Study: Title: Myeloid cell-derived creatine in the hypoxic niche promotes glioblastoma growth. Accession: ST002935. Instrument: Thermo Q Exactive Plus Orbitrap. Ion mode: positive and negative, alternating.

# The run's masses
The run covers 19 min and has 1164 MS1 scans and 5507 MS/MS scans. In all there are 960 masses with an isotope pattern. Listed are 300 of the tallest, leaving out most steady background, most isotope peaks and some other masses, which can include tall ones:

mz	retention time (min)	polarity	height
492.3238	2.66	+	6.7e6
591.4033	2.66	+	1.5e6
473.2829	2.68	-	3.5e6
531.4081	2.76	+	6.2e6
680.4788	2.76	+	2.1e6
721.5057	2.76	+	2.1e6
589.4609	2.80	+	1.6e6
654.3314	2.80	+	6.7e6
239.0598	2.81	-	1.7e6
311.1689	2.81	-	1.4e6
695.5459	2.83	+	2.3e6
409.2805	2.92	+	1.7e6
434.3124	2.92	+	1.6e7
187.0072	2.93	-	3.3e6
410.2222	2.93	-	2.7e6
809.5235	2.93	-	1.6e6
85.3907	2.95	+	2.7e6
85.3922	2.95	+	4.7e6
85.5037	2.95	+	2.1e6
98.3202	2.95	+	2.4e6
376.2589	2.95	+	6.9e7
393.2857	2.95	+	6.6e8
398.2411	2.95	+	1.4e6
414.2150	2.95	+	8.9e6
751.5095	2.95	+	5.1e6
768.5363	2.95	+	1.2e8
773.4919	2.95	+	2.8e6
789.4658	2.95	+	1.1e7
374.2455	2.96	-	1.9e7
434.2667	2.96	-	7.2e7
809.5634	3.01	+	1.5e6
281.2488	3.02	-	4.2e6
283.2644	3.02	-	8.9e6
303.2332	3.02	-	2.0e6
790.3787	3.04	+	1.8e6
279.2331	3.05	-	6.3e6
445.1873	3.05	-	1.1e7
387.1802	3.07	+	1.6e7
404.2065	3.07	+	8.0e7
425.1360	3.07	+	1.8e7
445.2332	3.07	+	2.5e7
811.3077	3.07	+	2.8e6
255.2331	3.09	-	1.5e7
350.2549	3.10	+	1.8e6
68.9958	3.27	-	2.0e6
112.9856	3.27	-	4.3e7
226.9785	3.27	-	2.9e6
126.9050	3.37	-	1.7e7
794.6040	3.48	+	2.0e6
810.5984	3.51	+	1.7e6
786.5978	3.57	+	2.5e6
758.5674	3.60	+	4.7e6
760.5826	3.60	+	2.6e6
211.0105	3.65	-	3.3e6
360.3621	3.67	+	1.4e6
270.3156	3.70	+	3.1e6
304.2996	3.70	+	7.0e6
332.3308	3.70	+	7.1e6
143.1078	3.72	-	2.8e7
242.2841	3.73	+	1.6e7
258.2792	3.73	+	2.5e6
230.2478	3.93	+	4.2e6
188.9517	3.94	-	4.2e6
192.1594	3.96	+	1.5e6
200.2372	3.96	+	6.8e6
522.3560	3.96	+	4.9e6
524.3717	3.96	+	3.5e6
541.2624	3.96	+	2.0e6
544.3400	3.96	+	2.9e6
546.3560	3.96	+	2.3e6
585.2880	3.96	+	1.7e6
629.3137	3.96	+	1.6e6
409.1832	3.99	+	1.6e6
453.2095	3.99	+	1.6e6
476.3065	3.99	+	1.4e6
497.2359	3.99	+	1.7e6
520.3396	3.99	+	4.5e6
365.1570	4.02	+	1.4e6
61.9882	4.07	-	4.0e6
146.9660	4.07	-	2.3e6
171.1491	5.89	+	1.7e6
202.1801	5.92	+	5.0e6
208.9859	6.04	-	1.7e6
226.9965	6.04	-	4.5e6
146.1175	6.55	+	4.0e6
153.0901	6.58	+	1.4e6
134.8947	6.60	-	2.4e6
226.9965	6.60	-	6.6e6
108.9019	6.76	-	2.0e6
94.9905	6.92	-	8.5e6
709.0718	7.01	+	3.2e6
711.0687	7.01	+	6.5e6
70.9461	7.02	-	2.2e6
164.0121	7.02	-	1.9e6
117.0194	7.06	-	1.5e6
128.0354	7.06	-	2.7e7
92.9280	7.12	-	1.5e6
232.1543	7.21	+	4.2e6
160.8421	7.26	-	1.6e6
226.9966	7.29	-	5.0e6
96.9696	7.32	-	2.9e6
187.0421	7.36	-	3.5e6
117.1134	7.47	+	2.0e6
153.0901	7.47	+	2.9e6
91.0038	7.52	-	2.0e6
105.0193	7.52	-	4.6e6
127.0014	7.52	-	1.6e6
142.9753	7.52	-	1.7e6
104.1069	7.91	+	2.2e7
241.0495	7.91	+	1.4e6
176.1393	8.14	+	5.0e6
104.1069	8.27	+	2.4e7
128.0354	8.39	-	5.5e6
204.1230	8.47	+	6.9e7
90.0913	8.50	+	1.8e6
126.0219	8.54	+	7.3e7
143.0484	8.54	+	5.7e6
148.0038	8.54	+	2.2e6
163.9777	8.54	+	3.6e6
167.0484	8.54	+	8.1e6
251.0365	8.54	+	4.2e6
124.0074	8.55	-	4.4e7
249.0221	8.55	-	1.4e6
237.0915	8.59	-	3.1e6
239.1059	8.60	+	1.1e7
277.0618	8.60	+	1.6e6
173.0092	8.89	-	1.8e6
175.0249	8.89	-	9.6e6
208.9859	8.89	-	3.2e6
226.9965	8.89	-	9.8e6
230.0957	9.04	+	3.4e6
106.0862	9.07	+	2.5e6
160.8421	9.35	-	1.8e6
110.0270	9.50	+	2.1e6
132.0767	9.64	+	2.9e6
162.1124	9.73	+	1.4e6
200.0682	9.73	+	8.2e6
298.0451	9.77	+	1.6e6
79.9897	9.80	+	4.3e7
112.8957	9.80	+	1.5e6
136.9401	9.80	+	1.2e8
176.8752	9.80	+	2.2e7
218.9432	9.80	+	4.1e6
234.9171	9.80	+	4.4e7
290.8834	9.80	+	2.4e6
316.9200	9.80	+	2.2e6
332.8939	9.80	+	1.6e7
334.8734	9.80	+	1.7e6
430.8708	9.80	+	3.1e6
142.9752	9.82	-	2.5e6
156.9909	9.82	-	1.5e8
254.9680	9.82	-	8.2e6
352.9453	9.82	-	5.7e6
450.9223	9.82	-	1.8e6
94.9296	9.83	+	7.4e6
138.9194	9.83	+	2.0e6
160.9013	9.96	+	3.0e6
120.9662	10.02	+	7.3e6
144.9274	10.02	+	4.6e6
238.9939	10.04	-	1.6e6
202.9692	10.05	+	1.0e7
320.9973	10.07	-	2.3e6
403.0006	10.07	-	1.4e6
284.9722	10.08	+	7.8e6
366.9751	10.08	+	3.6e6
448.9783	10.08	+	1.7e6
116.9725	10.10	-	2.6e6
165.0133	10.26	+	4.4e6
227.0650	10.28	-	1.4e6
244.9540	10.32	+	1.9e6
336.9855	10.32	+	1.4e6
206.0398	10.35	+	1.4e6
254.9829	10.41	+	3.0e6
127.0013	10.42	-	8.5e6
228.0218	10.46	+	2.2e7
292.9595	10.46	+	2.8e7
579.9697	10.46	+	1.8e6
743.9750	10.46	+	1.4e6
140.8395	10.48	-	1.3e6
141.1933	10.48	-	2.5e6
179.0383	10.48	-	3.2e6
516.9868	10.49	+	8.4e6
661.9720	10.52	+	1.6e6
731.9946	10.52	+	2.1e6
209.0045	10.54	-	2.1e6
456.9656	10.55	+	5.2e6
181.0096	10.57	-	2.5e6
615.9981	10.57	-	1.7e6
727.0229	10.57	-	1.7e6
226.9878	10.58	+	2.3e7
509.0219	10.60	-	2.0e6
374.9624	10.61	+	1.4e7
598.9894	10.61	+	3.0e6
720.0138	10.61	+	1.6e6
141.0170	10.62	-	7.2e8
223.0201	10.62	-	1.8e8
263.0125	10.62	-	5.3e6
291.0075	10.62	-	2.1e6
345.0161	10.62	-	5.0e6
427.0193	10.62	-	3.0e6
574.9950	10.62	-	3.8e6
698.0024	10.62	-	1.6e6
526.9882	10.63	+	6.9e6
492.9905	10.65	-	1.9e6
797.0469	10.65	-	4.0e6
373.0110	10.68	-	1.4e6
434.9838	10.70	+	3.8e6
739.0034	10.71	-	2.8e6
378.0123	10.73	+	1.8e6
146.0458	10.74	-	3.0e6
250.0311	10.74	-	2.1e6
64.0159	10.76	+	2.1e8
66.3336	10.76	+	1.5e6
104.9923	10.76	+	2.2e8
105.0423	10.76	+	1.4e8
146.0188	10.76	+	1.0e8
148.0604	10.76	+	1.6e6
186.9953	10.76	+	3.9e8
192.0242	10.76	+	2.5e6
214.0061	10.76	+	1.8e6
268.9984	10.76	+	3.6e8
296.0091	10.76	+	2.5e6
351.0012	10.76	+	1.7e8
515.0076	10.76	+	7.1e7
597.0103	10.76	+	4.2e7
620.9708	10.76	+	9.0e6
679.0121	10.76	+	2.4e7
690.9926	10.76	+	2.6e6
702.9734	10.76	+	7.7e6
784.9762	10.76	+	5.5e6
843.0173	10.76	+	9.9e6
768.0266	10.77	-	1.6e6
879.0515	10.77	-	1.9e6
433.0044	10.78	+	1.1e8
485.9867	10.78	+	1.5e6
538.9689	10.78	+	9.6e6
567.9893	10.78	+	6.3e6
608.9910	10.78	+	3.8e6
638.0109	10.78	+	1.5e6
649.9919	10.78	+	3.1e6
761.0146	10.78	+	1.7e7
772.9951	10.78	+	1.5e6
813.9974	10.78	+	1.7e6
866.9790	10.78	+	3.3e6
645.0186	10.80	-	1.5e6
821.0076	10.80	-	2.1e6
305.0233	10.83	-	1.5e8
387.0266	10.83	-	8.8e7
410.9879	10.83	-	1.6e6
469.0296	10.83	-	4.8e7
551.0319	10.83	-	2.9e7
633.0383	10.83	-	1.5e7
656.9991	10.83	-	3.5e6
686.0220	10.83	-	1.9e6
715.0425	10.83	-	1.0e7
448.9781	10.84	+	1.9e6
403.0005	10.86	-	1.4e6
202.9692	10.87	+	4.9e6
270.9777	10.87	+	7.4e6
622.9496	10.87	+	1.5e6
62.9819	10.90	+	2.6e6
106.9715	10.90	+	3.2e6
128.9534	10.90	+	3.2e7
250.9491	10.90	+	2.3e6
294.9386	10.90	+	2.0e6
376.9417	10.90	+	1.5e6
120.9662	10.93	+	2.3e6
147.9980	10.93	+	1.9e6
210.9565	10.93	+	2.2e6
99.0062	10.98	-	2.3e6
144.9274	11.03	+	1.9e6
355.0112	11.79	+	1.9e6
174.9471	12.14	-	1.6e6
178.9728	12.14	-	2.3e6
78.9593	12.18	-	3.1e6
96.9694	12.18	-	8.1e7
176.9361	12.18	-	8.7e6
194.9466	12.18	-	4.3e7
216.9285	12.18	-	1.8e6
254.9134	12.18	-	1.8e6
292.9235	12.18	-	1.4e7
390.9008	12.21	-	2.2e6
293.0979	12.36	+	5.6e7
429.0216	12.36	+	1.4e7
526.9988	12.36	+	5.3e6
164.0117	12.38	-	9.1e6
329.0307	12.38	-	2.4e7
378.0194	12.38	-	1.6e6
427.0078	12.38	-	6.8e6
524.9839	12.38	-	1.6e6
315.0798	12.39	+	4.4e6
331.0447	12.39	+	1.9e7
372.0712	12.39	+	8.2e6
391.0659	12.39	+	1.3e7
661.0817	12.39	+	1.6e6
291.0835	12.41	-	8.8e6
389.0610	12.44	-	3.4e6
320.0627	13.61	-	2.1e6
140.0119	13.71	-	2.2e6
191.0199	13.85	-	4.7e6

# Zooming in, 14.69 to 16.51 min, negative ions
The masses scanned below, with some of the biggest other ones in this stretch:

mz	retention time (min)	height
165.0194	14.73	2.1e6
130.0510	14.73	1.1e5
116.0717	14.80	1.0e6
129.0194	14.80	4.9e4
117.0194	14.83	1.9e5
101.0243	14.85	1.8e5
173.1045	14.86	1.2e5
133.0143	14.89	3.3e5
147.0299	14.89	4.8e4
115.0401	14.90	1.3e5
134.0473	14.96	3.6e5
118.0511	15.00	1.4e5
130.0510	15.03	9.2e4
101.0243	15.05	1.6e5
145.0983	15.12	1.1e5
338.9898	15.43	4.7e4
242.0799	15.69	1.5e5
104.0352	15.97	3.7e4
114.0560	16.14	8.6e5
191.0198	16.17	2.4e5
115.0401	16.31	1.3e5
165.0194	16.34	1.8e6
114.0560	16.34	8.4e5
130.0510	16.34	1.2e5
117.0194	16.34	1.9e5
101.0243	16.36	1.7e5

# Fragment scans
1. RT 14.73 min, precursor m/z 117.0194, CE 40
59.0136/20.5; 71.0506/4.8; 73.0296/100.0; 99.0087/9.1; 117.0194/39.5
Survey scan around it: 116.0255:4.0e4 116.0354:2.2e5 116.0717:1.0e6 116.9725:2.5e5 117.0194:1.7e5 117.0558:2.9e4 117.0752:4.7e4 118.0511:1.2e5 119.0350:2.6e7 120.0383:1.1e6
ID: Composition C4H5O4-; not identified further.
Annotated peaks:
59.0136 C2H3O2- (C2H2O2 lost)
73.0296 C3H5O2- (CO2 lost)
99.0087 C4H3O3- (H2O lost)
117.0194 precursor

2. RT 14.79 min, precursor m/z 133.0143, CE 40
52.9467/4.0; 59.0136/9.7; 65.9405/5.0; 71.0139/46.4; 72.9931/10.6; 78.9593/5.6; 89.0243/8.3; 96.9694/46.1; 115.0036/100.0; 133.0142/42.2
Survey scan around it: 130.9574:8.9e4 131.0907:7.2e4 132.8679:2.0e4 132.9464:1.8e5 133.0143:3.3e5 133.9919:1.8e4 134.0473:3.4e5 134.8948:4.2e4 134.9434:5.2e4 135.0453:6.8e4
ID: Composition C4H5O5-; not identified further.
Annotated peaks:
59.0136 C2H3O2- (C2H2O3 lost)
71.0139 C3H3O2- (CH2O3 lost)
72.9931 C2HO3- (C2H4O2 lost)
89.0243 C3H5O3- (CO2 lost)
115.0036 C4H3O4- (H2O lost)
133.0142 precursor

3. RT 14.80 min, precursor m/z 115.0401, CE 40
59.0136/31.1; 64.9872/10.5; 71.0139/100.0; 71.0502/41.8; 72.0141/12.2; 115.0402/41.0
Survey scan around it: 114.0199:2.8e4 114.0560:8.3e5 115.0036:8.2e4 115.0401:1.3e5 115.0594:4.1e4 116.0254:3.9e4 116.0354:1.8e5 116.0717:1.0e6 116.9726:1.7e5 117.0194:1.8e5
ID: Likely formula C5H8O3 ([M-H]-, ion C5H7O3-).
Ranked candidates for C5H8O3 [M-H]-:
5-oxopentanoate, O=CCCCC(=O)O, p=15%
4-methyloxetane-2-carboxylic acid, CC1CC(C(=O)O)O1, p=12%
4-(1-hydroxyethyl)oxetan-2-one, CC(O)C1CC(=O)O1, p=5%
something else, p=68%
Annotated peaks:
59.0136 C2H3O2- (C3H4O lost)
71.0139 C3H3O2- (C2H4O lost)
71.0502 C4H7O- (CO2 lost)
115.0402 precursor

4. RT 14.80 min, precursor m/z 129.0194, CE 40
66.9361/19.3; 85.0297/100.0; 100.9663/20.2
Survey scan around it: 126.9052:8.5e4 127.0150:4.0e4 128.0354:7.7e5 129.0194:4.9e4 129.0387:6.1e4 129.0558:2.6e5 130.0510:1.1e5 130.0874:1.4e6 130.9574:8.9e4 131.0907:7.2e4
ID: Likely formula C5H6O4 ([M-H]-, ion C5H5O4-).
Annotated peaks:
85.0297 C4H5O2- (CO2 lost)

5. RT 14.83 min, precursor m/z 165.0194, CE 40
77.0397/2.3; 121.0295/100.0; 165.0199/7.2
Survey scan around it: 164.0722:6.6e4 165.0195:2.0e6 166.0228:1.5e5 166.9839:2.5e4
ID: Likely formula C8H6O4 ([M-H]-, ion C8H5O4-).
Ranked candidates for C8H6O4 [M-H]-:
Terephthalic acid, O=C(O)c1ccc(C(=O)O)cc1, p=36%
something else, p=64%
Annotated peaks:
121.0295 C7H5O2- (CO2 lost)
165.0199 precursor

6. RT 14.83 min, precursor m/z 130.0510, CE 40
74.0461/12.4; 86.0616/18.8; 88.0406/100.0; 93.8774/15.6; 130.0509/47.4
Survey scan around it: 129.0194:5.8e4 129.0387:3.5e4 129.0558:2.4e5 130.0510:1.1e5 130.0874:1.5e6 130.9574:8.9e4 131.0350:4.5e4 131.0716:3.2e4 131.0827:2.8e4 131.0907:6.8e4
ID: Composition C5H8NO3-; not identified further.
Annotated peaks:
86.0616 C4H8NO- (CO2 lost)
88.0406 C3H6NO2- (C2H2O lost)
130.0509 precursor

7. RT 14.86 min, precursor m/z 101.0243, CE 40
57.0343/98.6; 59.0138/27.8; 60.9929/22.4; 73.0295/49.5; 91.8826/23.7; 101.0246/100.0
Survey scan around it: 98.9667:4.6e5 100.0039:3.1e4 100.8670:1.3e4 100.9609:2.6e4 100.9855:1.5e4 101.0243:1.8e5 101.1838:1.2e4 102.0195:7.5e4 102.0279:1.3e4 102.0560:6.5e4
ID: Likely formula C4H6O3 ([M-H]-, ion C4H5O3-).
Ranked candidates for C4H6O3 [M-H]-:
Succinic acid semialdehyde, O=CCCC(=O)O, p=30%
2-Oxobutyric acid, CCC(=O)C(=O)O, p=4%
Methylmalonic acid semialdehyde, CC(C=O)C(=O)O, p=4%
something else, p=62%
Annotated peaks:
57.0343 C3H5O- (CO2 lost)
59.0138 C2H3O2- (C2H2O lost)
60.9929 CHO3- (C3H4 lost)
73.0295 C3H5O2- (CO lost)
101.0246 precursor

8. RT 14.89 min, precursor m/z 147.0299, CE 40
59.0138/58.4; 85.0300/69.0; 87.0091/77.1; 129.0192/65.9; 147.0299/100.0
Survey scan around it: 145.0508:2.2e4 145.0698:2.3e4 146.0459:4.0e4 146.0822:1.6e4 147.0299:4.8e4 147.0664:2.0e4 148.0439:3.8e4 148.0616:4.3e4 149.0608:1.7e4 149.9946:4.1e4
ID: Composition C5H7O5-; not identified further.
Annotated peaks:
59.0138 C2H3O2- (C3H4O3 lost)
85.0300 C4H5O2- (CH2O3 lost)
87.0091 C3H3O3- (C2H4O2 lost)
129.0192 C5H5O4- (H2O lost)
147.0299 precursor

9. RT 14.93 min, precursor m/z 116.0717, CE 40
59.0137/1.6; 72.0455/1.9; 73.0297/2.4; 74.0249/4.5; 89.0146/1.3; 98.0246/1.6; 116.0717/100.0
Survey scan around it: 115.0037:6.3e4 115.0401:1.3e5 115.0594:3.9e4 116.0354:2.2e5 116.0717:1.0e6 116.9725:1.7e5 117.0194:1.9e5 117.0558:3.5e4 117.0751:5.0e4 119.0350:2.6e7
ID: Composition C5H10NO2-; not identified further. Class: Carboxylic acids and derivatives.
Annotated peaks:
59.0137 C2H3O2- (C3H7N lost)
72.0455 C3H6NO- (C2H4O lost)
73.0297 C3H5O2- (C2H5N lost)
74.0249 C2H4NO2- (C3H6 lost)
116.0717 precursor

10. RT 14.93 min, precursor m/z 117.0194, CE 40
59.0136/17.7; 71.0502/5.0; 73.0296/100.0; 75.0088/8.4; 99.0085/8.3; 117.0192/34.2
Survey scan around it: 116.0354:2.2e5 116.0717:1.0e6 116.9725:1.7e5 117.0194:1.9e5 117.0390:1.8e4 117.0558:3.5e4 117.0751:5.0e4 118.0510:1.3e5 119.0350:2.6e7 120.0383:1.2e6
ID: Composition C4H5O4-; not identified further.
Annotated peaks:
59.0136 C2H3O2- (C2H2O2 lost)
73.0296 C3H5O2- (CO2 lost)
75.0088 C2H3O3- (C2H2O lost)
99.0085 C4H3O3- (H2O lost)
117.0192 precursor

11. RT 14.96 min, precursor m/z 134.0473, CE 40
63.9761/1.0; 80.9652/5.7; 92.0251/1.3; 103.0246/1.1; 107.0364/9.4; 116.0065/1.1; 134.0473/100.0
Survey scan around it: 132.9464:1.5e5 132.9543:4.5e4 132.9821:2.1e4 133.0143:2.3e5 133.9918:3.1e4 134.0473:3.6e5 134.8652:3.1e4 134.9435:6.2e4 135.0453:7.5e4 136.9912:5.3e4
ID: Composition C5H4N5-; not identified further.
Annotated peaks:
92.0251 C4H2N3- (CH2N2 lost)
107.0364 C4H3N4- (HCN lost)
134.0473 precursor

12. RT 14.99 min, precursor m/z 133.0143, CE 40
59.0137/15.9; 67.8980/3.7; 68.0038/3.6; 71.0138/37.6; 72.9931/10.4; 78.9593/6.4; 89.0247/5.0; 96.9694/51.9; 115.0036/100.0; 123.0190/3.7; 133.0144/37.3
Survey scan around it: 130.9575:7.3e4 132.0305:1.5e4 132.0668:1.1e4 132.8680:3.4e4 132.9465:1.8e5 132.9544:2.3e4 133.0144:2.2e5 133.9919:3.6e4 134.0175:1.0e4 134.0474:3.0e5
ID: Composition C4H5O5-; not identified further.
Annotated peaks:
59.0137 C2H3O2- (C2H2O3 lost)
71.0138 C3H3O2- (CH2O3 lost)
72.9931 C2HO3- (C2H4O2 lost)
89.0247 C3H5O3- (CO2 lost)
115.0036 C4H3O4- (H2O lost)
133.0144 precursor

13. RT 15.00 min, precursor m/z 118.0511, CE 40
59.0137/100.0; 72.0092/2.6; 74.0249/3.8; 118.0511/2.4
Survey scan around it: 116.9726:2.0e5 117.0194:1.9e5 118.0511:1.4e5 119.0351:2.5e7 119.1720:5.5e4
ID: Likely formula C4H9NO3 ([M-H]-, ion C4H8NO3-). Class: Carboxylic acids and derivatives.
Ranked candidates for C4H9NO3 [M-H]-:
threonine, CC(O)C(N)C(=O)O, p=44%
N-hydroxy-N-(2-hydroxyethyl)acetamide, CC(=O)N(O)CCO, p=9%
.gamma.-Amino-.beta.-hydroxybutyric acid, NCC(O)CC(=O)O, p=8%
N-ethoxy-N-hydroxyacetamide, CCON(O)C(C)=O, p=8%
N-hydroxy-N-(1-hydroxyethyl)acetamide, CC(=O)N(O)C(C)O, p=5%
something else, p=26%
Annotated peaks:
59.0137 C2H3O2- (C2H5NO lost)
118.0511 precursor

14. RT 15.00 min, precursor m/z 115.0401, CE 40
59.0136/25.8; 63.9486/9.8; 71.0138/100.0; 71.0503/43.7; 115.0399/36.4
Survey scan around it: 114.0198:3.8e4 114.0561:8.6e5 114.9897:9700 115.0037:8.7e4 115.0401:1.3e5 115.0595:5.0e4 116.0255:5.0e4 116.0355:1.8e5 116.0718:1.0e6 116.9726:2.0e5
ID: Likely formula C5H8O3 ([M-H]-, ion C5H7O3-).
Ranked candidates for C5H8O3 [M-H]-:
5-oxopentanoate, O=CCCCC(=O)O, p=22%
something else, p=78%
Annotated peaks:
59.0136 C2H3O2- (C3H4O lost)
71.0138 C3H3O2- (C2H4O lost)
71.0503 C4H7O- (CO2 lost)
115.0399 precursor

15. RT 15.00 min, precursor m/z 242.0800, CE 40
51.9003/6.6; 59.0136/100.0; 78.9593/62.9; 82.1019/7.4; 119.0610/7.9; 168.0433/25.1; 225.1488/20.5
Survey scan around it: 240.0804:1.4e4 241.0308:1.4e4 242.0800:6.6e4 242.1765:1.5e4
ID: Composition C7H17NO6P-; not identified further.
Annotated peaks:
59.0136 C2H3O2- (C5H14NO4P lost)
78.9593 O3P- (C7H17NO3 lost)
168.0433 C4H11NO4P- (C3H6O2 lost)

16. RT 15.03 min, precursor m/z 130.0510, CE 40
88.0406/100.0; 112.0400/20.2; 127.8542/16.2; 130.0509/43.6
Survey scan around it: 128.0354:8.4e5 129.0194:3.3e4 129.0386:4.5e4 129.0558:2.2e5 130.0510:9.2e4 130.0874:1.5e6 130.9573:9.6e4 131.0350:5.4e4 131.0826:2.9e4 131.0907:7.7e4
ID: Composition C5H8NO3-; not identified further.
Annotated peaks:
88.0406 C3H6NO2- (C2H2O lost)
112.0400 C5H6NO2- (H2O lost)
130.0509 precursor

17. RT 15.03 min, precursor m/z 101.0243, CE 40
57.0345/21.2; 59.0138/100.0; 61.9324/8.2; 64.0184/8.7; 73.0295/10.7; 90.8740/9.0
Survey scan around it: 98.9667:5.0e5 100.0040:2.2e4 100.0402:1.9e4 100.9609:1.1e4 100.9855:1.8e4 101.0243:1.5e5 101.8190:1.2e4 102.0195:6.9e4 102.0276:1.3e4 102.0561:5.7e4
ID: Likely formula C4H6O3 ([M-H]-, ion C4H5O3-).
Ranked candidates for C4H6O3 [M-H]-:
Acetic anhydride, CC(=O)OC(C)=O, p=20%
3,4-dihydroxybut-3-en-2-one, CC(=O)C(O)=CO, p=17%
Methyl pyruvate, COC(=O)C(C)=O, p=4%
something else, p=59%
Annotated peaks:
57.0345 C3H5O- (CO2 lost)
59.0138 C2H3O2- (C2H2O lost)
73.0295 C3H5O2- (CO lost)

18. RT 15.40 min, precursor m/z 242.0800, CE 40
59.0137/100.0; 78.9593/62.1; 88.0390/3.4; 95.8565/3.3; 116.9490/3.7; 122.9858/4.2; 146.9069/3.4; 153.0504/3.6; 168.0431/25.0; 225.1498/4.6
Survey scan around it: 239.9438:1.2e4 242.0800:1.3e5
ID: Composition C7H17NO6P-; not identified further.
Annotated peaks:
59.0137 C2H3O2- (C5H14NO4P lost)
78.9593 O3P- (C7H17NO3 lost)
122.9858 C2H4O4P- (C5H13NO2 lost)
168.0431 C4H11NO4P- (C3H6O2 lost)

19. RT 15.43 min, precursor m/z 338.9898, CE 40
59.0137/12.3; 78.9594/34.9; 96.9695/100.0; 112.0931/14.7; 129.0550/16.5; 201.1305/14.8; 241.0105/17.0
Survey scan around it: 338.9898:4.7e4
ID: Likely formula C6H14O12P2 ([M-H]-, ion C6H13O12P2-). Class: Organooxygen compounds.
Annotated peaks:
59.0137 C2H3O2-
78.9594 O3P-
96.9695 H2O4P-
129.0550 C6H9O3-

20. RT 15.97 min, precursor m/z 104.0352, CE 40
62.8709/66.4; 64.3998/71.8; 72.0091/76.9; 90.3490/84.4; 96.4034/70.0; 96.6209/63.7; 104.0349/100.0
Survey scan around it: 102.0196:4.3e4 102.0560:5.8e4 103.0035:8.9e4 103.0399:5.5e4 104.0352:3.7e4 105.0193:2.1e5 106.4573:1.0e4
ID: Composition C3H6NO3-; not identified further. This scan alone may not settle the call. Much of the strong signal is not assigned to this ion.

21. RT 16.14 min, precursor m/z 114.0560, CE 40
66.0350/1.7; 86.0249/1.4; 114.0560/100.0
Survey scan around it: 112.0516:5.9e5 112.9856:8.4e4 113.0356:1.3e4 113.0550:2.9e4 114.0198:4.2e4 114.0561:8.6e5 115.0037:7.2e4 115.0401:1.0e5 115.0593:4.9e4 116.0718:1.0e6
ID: [M-H]- of C5H9NO2: Proline, O=C(O)C1CCCN1, or an isomer much like it. Class: Carboxylic acids and derivatives.
Ranked candidates for C5H9NO2 [M-H]-:
Proline, O=C(O)C1CCCN1, p=48%
something else, p=52%
Annotated peaks:
66.0350 C4H4N- (CH4O2 lost)
86.0249 C3H4NO2- (C2H4 lost)
114.0560 precursor

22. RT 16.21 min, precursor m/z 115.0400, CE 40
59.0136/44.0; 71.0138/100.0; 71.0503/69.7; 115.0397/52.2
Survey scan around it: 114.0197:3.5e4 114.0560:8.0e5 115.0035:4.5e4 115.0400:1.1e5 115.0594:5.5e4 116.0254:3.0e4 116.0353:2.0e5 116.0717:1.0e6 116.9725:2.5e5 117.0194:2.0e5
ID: Likely formula C5H8O3 ([M-H]-, ion C5H7O3-).
Ranked candidates for C5H8O3 [M-H]-:
5-oxopentanoate, O=CCCCC(=O)O, p=22%
something else, p=78%
Annotated peaks:
59.0136 C2H3O2- (C3H4O lost)
71.0138 C3H3O2- (C2H4O lost)
71.0503 C4H7O- (CO2 lost)
115.0397 precursor

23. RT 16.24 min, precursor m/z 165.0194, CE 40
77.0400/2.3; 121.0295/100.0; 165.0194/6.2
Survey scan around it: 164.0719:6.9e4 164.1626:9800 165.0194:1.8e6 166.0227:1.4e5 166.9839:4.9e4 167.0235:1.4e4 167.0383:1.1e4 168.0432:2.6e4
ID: Likely formula C8H6O4 ([M-H]-, ion C8H5O4-).
Ranked candidates for C8H6O4 [M-H]-:
Terephthalic acid, O=C(O)c1ccc(C(=O)O)cc1, p=48%
something else, p=52%
Annotated peaks:
121.0295 C7H5O2- (CO2 lost)
165.0194 precursor

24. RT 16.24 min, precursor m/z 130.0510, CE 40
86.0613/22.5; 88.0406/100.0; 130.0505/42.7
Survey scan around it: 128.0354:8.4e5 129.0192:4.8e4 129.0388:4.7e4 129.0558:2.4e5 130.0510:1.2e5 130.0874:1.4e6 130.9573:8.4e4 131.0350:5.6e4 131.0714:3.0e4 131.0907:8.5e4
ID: Composition C5H8NO3-; not identified further. Class: Carboxylic acids and derivatives.
Annotated peaks:
86.0613 C4H8NO- (CO2 lost)
88.0406 C3H6NO2- (C2H2O lost)
130.0505 precursor

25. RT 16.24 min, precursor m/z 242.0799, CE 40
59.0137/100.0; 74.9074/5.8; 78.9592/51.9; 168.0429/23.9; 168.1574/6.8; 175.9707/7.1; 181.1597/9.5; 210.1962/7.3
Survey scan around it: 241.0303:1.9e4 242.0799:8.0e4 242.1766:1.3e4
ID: Composition C7H17NO6P-; not identified further.
Annotated peaks:
59.0137 C2H3O2- (C5H14NO4P lost)
78.9592 O3P- (C7H17NO3 lost)
168.0429 C4H11NO4P- (C3H6O2 lost)

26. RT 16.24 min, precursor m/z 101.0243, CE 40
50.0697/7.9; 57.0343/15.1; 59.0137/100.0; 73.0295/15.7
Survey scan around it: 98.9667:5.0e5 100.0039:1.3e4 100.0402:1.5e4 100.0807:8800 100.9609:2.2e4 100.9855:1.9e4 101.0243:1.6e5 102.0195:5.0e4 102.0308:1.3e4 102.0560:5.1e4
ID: Likely formula C4H6O3 ([M-H]-, ion C4H5O3-).
Ranked candidates for C4H6O3 [M-H]-:
Acetic anhydride, CC(=O)OC(C)=O, p=20%
3,4-dihydroxybut-3-en-2-one, CC(=O)C(O)=CO, p=17%
Methyl pyruvate, COC(=O)C(C)=O, p=4%
something else, p=59%
Annotated peaks:
57.0343 C3H5O- (CO2 lost)
59.0137 C2H3O2- (C2H2O lost)
73.0295 C3H5O2- (CO lost)

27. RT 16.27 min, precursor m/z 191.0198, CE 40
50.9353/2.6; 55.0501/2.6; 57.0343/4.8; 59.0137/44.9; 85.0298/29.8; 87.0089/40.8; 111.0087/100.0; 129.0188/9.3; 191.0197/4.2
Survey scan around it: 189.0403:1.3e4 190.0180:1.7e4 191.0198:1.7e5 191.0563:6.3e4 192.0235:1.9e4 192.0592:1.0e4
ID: Neutral formula C6H8O7 ([M-H]-); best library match Citric acid, SMILES O=C(O)CC(O)(CC(=O)O)C(=O)O. Belongs to Organic acids and derivatives > Carboxylic acids and derivatives.
Annotated peaks:
57.0343 C3H5O- (C3H2O6 lost)
59.0137 C2H3O2- acetate or sugar cross-ring ion
85.0298 C4H5O2- (C2H2O5 lost)
87.0089 C3H3O3- (C3H4O4 lost)
111.0087 C5H3O3- (CH4O4 lost)
129.0188 C5H5O4- (CH2O3 lost)
191.0197 precursor

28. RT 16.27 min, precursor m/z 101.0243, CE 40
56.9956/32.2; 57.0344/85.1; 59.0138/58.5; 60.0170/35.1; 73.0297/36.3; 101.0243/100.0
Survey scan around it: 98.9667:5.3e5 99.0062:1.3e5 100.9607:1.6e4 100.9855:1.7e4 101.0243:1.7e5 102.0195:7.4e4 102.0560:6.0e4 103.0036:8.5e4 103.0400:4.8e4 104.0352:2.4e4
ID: Likely formula C4H6O3 ([M-H]-, ion C4H5O3-).
Ranked candidates for C4H6O3 [M-H]-:
2-Oxobutyric acid, CCC(=O)C(=O)O, p=4%
3-hydroxybut-2-enoic acid, CC(O)=CC(=O)O, p=4%
Methylmalonic acid semialdehyde, CC(C=O)C(=O)O, p=4%
something else, p=88%
Annotated peaks:
57.0344 C3H5O- (CO2 lost)
59.0138 C2H3O2- (C2H2O lost)
73.0297 C3H5O2- (CO lost)
101.0243 precursor

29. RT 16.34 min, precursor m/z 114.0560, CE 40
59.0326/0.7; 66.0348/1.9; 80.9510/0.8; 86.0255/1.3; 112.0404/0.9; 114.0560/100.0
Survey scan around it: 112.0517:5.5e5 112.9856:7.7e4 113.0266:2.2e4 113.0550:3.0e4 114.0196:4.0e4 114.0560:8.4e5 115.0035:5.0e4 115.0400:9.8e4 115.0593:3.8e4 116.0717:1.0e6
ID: Likely formula C5H9NO2 ([M-H]-, ion C5H8NO2-).
Ranked candidates for C5H9NO2 [M-H]-:
Proline, O=C(O)C1CCCN1, p=36%
something else, p=64%
Annotated peaks:
66.0348 C4H4N- (CH4O2 lost)
86.0255 C3H4NO2- (C2H4 lost)
114.0560 precursor

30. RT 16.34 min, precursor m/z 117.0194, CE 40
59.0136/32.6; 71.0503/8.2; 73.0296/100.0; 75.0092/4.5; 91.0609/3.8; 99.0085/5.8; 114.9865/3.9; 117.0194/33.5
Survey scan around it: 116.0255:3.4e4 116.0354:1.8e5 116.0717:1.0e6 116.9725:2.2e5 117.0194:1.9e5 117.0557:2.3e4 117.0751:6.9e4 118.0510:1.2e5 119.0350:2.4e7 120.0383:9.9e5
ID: Composition C4H5O4-; not identified further.
Annotated peaks:
59.0136 C2H3O2- (C2H2O2 lost)
73.0296 C3H5O2- (CO2 lost)
75.0092 C2H3O3- (C2H2O lost)
99.0085 C4H3O3- (H2O lost)
117.0194 precursor

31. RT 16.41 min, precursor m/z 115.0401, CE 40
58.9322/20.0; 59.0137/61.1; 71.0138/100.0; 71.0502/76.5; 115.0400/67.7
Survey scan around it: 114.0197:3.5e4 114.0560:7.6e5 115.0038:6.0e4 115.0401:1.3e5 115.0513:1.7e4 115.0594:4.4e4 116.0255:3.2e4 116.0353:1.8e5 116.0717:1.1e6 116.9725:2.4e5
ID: Likely formula C5H8O3 ([M-H]-, ion C5H7O3-).
Ranked candidates for C5H8O3 [M-H]-:
5-oxopentanoate, O=CCCCC(=O)O, p=22%
something else, p=78%
Annotated peaks:
59.0137 C2H3O2- (C3H4O lost)
71.0138 C3H3O2- (C2H4O lost)
71.0502 C4H7O- (CO2 lost)
115.0400 precursor

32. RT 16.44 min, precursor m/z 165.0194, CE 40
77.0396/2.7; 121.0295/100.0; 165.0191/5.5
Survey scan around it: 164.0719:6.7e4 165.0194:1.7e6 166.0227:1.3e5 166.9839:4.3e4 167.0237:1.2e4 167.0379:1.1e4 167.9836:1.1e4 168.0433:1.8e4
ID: Likely formula C8H6O4 ([M-H]-, ion C8H5O4-).
Ranked candidates for C8H6O4 [M-H]-:
Terephthalic acid, O=C(O)c1ccc(C(=O)O)cc1, p=48%
something else, p=52%
Annotated peaks:
121.0295 C7H5O2- (CO2 lost)
165.0191 precursor

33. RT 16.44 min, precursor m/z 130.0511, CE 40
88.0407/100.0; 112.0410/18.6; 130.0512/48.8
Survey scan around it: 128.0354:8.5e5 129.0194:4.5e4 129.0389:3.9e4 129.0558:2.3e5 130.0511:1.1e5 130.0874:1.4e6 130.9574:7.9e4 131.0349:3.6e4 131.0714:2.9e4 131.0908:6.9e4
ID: Composition C5H8NO3-; not identified further. Class: Carboxylic acids and derivatives.
Annotated peaks:
88.0407 C3H6NO2- (C2H2O lost)
112.0410 C5H6NO2- (H2O lost)
130.0512 precursor

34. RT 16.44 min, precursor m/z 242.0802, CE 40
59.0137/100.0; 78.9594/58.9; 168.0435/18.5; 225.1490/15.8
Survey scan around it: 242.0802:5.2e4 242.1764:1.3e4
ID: Composition C7H17NO6P-; not identified further.
Annotated peaks:
59.0137 C2H3O2- (C5H14NO4P lost)
78.9594 O3P- (C7H17NO3 lost)
168.0435 C4H11NO4P- (C3H6O2 lost)

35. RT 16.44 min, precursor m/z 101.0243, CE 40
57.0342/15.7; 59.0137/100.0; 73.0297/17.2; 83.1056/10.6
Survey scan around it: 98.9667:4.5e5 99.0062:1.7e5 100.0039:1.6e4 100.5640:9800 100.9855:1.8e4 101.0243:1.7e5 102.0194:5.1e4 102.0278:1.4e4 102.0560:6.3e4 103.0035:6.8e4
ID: Likely formula C4H6O3 ([M-H]-, ion C4H5O3-).
Ranked candidates for C4H6O3 [M-H]-:
Acetic anhydride, CC(=O)OC(C)=O, p=20%
3,4-dihydroxybut-3-en-2-one, CC(=O)C(O)=CO, p=17%
Methyl pyruvate, COC(=O)C(C)=O, p=4%
something else, p=59%
Annotated peaks:
57.0342 C3H5O- (CO2 lost)
59.0137 C2H3O2- (C2H2O lost)
73.0297 C3H5O2- (CO lost)

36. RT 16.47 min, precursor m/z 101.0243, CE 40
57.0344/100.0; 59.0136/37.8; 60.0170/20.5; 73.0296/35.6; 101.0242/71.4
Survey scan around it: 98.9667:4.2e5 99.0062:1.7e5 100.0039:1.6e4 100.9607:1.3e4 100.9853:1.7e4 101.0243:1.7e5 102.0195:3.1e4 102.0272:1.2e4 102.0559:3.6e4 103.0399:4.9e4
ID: Likely formula C4H6O3 ([M-H]-, ion C4H5O3-).
Ranked candidates for C4H6O3 [M-H]-:
2-Oxobutyric acid, CCC(=O)C(=O)O, p=4%
3-hydroxybut-2-enoic acid, CC(O)=CC(=O)O, p=4%
Methylmalonic acid semialdehyde, CC(C=O)C(=O)O, p=4%
something else, p=88%
Annotated peaks:
57.0344 C3H5O- (CO2 lost)
59.0136 C2H3O2- (C2H2O lost)
73.0296 C3H5O2- (CO lost)
101.0242 precursor

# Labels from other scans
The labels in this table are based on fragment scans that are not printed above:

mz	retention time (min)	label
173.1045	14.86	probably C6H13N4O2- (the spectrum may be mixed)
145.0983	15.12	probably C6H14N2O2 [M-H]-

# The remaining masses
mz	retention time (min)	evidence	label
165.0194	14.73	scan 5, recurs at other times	probably C8H6O4 [M-H]- (perhaps background, or a peak's tail)
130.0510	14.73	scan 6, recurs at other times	C5H8NO3- (perhaps background, or a peak's tail)
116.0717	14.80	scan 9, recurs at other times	C5H10NO2- (perhaps background, or a peak's tail)
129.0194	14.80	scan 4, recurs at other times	probably C5H6O4 [M-H]- (perhaps background, or a peak's tail)
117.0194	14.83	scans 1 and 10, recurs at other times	C4H5O4- (perhaps background, or a peak's tail)
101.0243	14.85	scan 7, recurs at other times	probably C4H6O3 [M-H]- (perhaps background, or a peak's tail)
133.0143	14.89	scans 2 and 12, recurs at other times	C4H5O5- (perhaps background, or a peak's tail)
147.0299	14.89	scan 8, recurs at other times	C5H7O5- (perhaps background, or a peak's tail)
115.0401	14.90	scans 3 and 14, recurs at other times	probably C5H8O3 [M-H]- (perhaps background, or a peak's tail)
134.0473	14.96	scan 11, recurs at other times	C5H4N5- (perhaps background, or a peak's tail)
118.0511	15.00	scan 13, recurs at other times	probably C4H9NO3 [M-H]- (perhaps background, or a peak's tail)
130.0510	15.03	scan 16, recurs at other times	C5H8NO3- (perhaps background, or a peak's tail)
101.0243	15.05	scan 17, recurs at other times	probably C4H6O3 [M-H]- (perhaps background, or a peak's tail)
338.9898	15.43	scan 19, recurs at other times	probably C6H14O12P2 [M-H]- (perhaps background, or a peak's tail)
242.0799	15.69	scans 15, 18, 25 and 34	C7H17NO6P-
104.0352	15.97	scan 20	probably C3H6NO3- (the spectrum may be mixed)
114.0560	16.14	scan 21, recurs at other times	Proline or an isomer, C5H9NO2 [M-H]- (perhaps background, or a peak's tail)
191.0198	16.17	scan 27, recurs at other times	putatively Citric acid, C6H8O7 [M-H]- (perhaps background, or a peak's tail)
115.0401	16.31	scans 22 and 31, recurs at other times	probably C5H8O3 [M-H]- (perhaps background, or a peak's tail)
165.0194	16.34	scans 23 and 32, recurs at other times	probably C8H6O4 [M-H]- (perhaps background, or a peak's tail)
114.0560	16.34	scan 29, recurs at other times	probably C5H9NO2 [M-H]- (perhaps background, or a peak's tail)
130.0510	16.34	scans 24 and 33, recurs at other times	C5H8NO3- (perhaps background, or a peak's tail)
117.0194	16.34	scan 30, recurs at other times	C4H5O4- (perhaps background, or a peak's tail)
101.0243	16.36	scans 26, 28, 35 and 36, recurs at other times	probably C4H6O3 [M-H]- (perhaps background, or a peak's tail)